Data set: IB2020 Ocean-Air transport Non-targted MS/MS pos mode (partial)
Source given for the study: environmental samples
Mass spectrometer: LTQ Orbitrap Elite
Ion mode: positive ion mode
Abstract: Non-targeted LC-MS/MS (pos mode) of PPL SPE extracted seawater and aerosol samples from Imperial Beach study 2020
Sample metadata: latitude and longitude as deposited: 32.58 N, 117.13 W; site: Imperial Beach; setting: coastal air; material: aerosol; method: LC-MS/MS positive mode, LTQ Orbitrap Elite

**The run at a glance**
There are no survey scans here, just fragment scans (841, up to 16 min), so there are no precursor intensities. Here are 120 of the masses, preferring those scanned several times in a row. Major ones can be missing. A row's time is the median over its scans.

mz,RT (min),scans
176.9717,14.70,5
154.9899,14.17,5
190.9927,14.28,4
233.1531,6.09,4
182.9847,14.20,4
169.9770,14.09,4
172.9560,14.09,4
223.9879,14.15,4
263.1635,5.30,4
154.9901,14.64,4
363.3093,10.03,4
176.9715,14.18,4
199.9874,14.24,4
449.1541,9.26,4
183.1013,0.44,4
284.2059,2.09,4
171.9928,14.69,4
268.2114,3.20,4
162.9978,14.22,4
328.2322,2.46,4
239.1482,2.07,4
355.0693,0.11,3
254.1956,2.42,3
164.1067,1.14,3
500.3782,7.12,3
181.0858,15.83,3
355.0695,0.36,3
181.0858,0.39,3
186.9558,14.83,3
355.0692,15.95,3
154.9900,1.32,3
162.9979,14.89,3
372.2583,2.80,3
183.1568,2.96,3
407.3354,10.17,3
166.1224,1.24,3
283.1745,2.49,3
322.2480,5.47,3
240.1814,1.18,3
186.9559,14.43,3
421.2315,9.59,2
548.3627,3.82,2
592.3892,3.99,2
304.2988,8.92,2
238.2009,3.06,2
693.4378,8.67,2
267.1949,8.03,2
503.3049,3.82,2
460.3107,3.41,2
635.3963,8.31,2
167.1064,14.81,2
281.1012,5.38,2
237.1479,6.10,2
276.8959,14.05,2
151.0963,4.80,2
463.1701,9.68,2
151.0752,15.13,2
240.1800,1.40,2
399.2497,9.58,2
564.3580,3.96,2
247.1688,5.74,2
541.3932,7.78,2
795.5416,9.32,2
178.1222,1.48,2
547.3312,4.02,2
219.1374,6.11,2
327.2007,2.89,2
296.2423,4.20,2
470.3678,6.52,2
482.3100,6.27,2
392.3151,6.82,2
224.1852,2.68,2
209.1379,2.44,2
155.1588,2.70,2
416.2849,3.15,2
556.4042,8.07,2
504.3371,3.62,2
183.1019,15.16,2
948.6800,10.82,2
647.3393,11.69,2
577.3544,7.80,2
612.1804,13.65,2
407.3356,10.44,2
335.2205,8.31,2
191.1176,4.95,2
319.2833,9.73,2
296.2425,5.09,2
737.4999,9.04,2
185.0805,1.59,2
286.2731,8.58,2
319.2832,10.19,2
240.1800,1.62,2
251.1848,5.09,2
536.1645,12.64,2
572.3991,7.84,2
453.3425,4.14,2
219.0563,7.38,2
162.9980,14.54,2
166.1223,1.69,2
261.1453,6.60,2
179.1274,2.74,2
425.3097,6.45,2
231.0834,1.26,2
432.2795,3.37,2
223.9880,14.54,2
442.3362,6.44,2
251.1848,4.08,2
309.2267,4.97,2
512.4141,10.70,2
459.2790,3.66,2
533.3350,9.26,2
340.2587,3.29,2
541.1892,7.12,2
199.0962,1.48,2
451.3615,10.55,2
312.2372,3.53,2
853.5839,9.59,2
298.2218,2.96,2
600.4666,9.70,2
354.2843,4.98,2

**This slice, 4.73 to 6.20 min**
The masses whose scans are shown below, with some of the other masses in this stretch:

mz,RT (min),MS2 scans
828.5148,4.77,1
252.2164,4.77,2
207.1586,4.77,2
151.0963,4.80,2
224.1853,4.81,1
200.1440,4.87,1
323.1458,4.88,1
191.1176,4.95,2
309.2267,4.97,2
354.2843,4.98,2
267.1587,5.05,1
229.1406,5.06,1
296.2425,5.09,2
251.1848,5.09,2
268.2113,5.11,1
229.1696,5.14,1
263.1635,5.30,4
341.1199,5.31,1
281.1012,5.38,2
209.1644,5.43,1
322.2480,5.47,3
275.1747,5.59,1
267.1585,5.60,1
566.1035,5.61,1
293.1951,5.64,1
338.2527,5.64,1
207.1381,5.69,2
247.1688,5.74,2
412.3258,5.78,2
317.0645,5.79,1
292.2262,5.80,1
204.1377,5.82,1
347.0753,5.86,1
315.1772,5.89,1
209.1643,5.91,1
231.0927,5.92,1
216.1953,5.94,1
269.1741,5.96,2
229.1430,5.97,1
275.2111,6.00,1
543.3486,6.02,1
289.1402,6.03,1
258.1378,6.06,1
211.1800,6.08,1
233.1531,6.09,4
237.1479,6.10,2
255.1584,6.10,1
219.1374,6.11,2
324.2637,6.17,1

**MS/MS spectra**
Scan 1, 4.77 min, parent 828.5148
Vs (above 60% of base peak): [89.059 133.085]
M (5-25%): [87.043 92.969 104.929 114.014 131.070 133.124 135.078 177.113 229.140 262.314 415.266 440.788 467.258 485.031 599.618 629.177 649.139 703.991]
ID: Best ion formula, uncertain: C36H78NO19+. Another ion of the same compound would help confirm this. Estimated probability 0.69.
Fragment ions: 87.043 = C4H7O2+; 89.059 = C4H9O2+; 131.070 = C6H11O3+; 133.085 = C6H13O3+

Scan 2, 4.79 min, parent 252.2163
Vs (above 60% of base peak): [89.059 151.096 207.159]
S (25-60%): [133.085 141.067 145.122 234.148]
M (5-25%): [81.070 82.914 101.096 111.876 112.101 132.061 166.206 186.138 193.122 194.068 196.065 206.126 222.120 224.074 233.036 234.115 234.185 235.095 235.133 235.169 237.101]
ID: C12H30NO4+; most likely C12H26O4 as [M+NH4]+. No structure assigned. Estimated probability 0.92.
Fragment ions: 81.070 = C6H9+; 89.059 = C4H9O2+; 101.096 = C6H13O+; 133.085 = C6H13O3+; 151.096 = C6H15O4+; 207.159 = C10H23O4+ (C2H7N lost)

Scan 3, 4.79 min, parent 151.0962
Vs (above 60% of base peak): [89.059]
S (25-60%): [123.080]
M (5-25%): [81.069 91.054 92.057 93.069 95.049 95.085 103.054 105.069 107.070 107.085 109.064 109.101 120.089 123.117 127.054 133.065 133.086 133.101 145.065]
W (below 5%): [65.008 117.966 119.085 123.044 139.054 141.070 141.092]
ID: The ion is C6H15O4+. May be an in-source fragment.

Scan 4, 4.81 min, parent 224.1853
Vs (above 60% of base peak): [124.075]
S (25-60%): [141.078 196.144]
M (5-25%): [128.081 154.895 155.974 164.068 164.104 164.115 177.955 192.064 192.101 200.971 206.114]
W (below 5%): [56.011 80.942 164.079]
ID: Best ion formula, uncertain: C10H26NO4+. Another ion of the same compound would help confirm this.

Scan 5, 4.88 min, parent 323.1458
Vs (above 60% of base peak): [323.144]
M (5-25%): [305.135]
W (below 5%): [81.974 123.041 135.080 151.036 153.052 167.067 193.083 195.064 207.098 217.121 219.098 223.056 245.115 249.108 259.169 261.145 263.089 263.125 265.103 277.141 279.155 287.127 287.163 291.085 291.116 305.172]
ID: Best ion formula, uncertain: C15H24NaO6+. A better scan would help confirm this. Estimated probability 0.86.
Fragment ions: 123.041 = C5H8NaO2+; 135.080 = C9H11O+; 151.036 = C6H8NaO3+; 153.052 = C6H10NaO3+; 167.067 = C7H12NaO3+; 193.083 = C9H14NaO3+; 195.064 = C10H11O4+; 207.098 = C10H16NaO3+; 217.121 = C14H17O2+; 219.098 = C11H16NaO3+; 223.056 = C9H12NaO5+; 249.108 = C12H18NaO4+ (C3H6O2 lost); 261.145 = C14H22NaO3+ (CH2O3 lost); 263.089 = C12H16NaO5+ (C3H8O lost); 263.125 = C13H20NaO4+ (C2H4O2 lost); 265.103 = C12H18NaO5+ (C3H6O lost); 279.155 = C14H24NaO4+ (CO2 lost); 305.135 = C15H22NaO5+ (H2O lost); 323.144 = C15H24NaO6+ precursor

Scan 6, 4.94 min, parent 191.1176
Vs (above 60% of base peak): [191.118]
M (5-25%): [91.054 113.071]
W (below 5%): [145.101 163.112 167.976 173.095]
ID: C11H15N2O+; most likely C11H14N2O as [M+H]+. No structure assigned. Estimated probability 0.99.
Fragment ions: 91.054 = C7H7+; 113.071 = C5H9N2O+ (C6H6 lost); 191.118 = C11H15N2O+ precursor

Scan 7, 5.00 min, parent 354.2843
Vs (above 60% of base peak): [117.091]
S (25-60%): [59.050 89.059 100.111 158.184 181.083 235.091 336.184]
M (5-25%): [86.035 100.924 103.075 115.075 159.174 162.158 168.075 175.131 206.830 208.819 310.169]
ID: The ion is C17H40NO6+. A better scan would help confirm this. Estimated probability 0.93.
Fragment ions: 59.050 = C3H7O+; 89.059 = C4H9O2+; 103.075 = C5H11O2+; 115.075 = C6H11O2+; 117.091 = C6H13O2+; 159.174 = C10H23O+

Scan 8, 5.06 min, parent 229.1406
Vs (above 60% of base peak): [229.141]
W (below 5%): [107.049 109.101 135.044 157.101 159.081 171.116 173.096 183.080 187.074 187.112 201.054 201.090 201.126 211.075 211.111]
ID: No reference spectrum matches. Formula: undetermined.

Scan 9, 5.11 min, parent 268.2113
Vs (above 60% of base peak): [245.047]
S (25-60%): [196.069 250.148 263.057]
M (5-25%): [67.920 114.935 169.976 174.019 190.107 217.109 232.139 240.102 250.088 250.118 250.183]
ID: Best ion formula, uncertain: C12H30NO5+. Another ion of the same compound would help confirm this.

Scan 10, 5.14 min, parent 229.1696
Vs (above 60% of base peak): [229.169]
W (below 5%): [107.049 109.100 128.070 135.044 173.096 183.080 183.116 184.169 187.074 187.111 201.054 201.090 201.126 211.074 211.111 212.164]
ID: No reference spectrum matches. Formula: undetermined.

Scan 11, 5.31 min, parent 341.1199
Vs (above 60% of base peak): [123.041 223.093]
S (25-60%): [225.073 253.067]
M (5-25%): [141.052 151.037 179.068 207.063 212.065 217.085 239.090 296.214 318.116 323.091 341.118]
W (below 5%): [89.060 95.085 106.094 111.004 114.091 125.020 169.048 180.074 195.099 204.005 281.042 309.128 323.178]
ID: C14H22NaO8+; most likely C14H22O8 as [M+Na]+. No structure assigned. Estimated probability 0.90.
Fragment ions: 111.004 = C3H4NaO3+; 123.041 = C5H8NaO2+; 125.020 = C4H6NaO3+; 141.052 = C5H10NaO3+; 151.037 = C6H8NaO3+; 179.068 = C8H12NaO3+; 195.099 = C9H16NaO3+; 207.063 = C9H12NaO4+; 217.085 = C13H13O3+; 223.093 = C10H16NaO4+; 225.073 = C9H14NaO5+; 239.090 = C12H15O5+; 253.067 = C10H14NaO6+ (C4H8O2 lost); 341.118 = C14H22NaO8+ precursor

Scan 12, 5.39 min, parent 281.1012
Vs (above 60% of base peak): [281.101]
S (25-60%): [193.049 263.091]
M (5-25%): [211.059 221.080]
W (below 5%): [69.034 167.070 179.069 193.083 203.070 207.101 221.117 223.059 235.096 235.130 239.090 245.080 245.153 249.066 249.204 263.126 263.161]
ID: C14H17O6+; most likely C14H16O6 as [M+H]+. No structure assigned. Estimated probability 0.81.
Fragment ions: 69.034 = C4H5O+; 193.049 = C10H9O4+ (C4H8O2 lost); 203.070 = C12H11O3+ (C2H6O3 lost); 211.059 = C10H11O5+ (C4H6O lost); 221.080 = C12H13O4+ (C2H4O2 lost); 235.096 = C13H15O4+ (CH2O2 lost); 239.090 = C12H15O5+ (C2H2O lost); 245.080 = C14H13O4+ (2 H2O lost); 263.091 = C14H15O5+ (H2O lost); 281.101 = C14H17O6+ precursor

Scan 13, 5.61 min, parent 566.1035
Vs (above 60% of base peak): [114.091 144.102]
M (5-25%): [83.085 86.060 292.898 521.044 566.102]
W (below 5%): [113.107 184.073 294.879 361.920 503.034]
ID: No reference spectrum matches. Formula: undetermined. Low-mass fragments fit 144.102 C7H14NO2+, 114.091 C6H12NO+, 86.060 C4H8NO+, 83.085 C6H11+.

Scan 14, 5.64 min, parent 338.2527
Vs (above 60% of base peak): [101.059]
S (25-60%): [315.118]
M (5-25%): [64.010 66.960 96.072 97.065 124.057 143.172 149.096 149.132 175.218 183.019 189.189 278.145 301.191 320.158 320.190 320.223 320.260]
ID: Best ion formula, uncertain: C16H36NO6+. Another ion of the same compound would help confirm this.

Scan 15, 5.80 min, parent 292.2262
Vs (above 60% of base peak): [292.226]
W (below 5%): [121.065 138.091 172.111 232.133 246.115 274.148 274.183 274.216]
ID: The ion is C18H30NO2+. Estimated probability 0.96.
Fragment ions: 121.065 = C8H9O+; 138.091 = C8H12NO+; 274.216 = C18H28NO+ (H2O lost); 292.226 = C18H30NO2+ precursor

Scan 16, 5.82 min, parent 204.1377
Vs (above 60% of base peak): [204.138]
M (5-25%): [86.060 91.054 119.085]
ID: The ion is C13H18NO+. Estimated probability 1.00.
Fragment ions: 86.060 = C4H8NO+; 91.054 = C7H7+; 119.085 = C9H11+ (C4H7NO lost); 204.138 = C13H18NO+ precursor
Candidates for C13H19NO2 [M+H-H2O]+, with the chance of each: 11% 4-(1-phenylpropan-2-ylamino)butanoic acid, CC(Cc1ccccc1)NCCCC(=O)O (in silico); 89% something else

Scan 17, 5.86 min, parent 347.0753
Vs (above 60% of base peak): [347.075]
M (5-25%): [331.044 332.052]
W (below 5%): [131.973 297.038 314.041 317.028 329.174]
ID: The ion is C17H15O8+. Estimated probability 1.00. Likely class: Flavonoids.
Fragment ions: 297.038 = C16H9O6+; 314.041 = C16H10O7+•; 317.028 = C15H9O8+ (C2H6 lost); 331.044 = C16H11O8+ (CH4 lost); 332.052 = C16H12O8+•; 347.075 = C17H15O8+ precursor

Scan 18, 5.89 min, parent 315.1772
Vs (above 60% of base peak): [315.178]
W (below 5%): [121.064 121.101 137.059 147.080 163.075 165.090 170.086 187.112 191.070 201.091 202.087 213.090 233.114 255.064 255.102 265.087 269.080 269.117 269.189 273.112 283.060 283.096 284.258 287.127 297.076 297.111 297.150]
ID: Likely calcium adduct ion: CaC14H31N2OS+. Estimated probability 0.50.

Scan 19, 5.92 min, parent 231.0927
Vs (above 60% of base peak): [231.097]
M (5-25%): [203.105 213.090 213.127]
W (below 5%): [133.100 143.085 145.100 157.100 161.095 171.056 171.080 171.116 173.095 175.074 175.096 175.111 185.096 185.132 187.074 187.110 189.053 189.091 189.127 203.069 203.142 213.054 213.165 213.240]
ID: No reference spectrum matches. Formula: undetermined. Low-mass fragments fit 171.116 C13H15+, 157.100 C12H13+, 145.100 C11H13+, 143.085 C11H11+.

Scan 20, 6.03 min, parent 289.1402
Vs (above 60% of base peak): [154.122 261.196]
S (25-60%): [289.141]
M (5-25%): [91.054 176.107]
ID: The ion is C15H22NaO4+. Another ion of the same compound would help confirm this. Some main peaks are unassigned, so the spectrum may be mixed.

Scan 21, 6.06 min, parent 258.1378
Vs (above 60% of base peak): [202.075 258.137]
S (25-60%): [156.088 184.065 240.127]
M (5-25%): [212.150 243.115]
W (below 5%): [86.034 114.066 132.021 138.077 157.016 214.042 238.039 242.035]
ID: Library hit: Terbutrynesulfoxide; C10H19N5OS; [M+H]+; CS(=O)c1nc(NCC)nc(NC(C)(C)C)n1. Isomers are not excluded.
Fragment ions: 114.066 = C4H8N3O+; 132.021 = C3H6N3OS+; 138.077 = C5H8N5+; 156.088 = C5H10N5O+; 184.065 = C6H10N5S+ (C4H10O lost); 202.075 = C6H12N5OS+ from *Nc1nc(NCC)nc(S(C)=O)n1; 212.150 = C9H18N5O+ (CH2S lost); 240.127 = C10H18N5S+ (H2O lost); 258.137 = C10H20N5OS+ precursor

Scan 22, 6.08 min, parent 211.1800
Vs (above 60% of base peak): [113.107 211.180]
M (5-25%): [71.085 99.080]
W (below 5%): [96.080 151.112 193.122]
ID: The ion is C12H23N2O+. Estimated probability 1.00.
Fragment ions: 71.085 = C5H11+; 96.080 = C6H10N+; 99.080 = C6H11O+; 113.107 = C6H13N2+ (C6H10O lost); 211.180 = C12H23N2O+ precursor

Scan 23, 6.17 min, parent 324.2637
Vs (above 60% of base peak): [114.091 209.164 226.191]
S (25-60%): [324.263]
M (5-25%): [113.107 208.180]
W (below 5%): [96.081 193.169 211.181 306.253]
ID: C18H34N3O2+; most likely C18H33N3O2 as [M+H]+. No structure assigned. Estimated probability 0.76.
Fragment ions: 113.107 = C6H13N2+; 114.091 = C6H12NO+; 208.180 = C12H22N3+; 209.164 = C12H21N2O+; 226.191 = C12H24N3O+ (C6H10O lost); 324.263 = C18H34N3O2+ precursor
Candidates for C18H33N3O2 [M+H]+, with the chance of each: 10% CCCCCC(=O)NCCCCCC(=O)NCCCCCC#N (in silico); 90% something else

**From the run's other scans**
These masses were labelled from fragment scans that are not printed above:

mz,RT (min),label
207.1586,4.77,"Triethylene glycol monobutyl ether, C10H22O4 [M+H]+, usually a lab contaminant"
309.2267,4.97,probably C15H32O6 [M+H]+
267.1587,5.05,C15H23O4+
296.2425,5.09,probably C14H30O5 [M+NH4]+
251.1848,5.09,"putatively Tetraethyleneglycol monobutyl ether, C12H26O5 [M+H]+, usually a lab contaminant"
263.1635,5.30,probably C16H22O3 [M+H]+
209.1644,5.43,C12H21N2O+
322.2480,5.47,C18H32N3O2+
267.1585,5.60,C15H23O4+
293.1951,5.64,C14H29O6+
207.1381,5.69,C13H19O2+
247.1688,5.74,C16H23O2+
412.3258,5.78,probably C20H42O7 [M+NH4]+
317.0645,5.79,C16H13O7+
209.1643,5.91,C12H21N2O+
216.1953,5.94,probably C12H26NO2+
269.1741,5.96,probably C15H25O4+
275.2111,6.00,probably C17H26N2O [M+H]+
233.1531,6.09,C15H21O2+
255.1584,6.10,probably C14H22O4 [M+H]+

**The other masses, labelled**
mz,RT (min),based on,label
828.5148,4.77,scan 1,"tentatively C36H78NO19+, in a PEG-type series, so probably a contaminant"
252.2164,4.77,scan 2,probably C12H26O4 [M+NH4]+
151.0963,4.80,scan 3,probably C6H15O4+
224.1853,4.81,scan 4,tentatively C10H26NO4+
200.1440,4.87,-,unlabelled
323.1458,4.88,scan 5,tentatively C15H24NaO6+
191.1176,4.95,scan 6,probably C11H14N2O [M+H]+
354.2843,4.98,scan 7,probably C17H40NO6+
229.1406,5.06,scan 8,unlabelled
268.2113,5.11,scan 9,tentatively C12H30NO5+
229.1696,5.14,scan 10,unlabelled
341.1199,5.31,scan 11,probably C14H22O8 [M+Na]+
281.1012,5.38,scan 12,probably C14H16O6 [M+H]+
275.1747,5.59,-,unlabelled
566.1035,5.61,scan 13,unlabelled
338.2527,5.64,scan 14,tentatively C16H36NO6+
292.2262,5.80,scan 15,C18H30NO2+
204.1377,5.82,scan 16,C13H18NO+
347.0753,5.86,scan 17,C17H15O8+
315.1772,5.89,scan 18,probably a calcium adduct ion
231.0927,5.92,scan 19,unlabelled
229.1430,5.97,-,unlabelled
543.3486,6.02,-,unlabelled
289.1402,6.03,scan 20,probably C15H22NaO4+ (the spectrum may be mixed)
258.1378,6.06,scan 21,"putatively Terbutrynesulfoxide, C10H19N5OS [M+H]+"
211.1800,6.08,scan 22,C12H23N2O+
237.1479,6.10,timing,probably [M+H-H2O]+ of the molecule that gives 255.1584 (C14H22O4)
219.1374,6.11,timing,probably [M+H-2H2O]+ of the molecule that gives 255.1584 (C14H22O4)
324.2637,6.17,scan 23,probably C18H33N3O2 [M+H]+

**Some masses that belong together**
- At 6.10 min, 3 masses probably come from one molecule, C14H22O4: 255.1584 [M+H]+, 237.1479 [M+H-H2O]+ and 219.1374 [M+H-2H2O]+.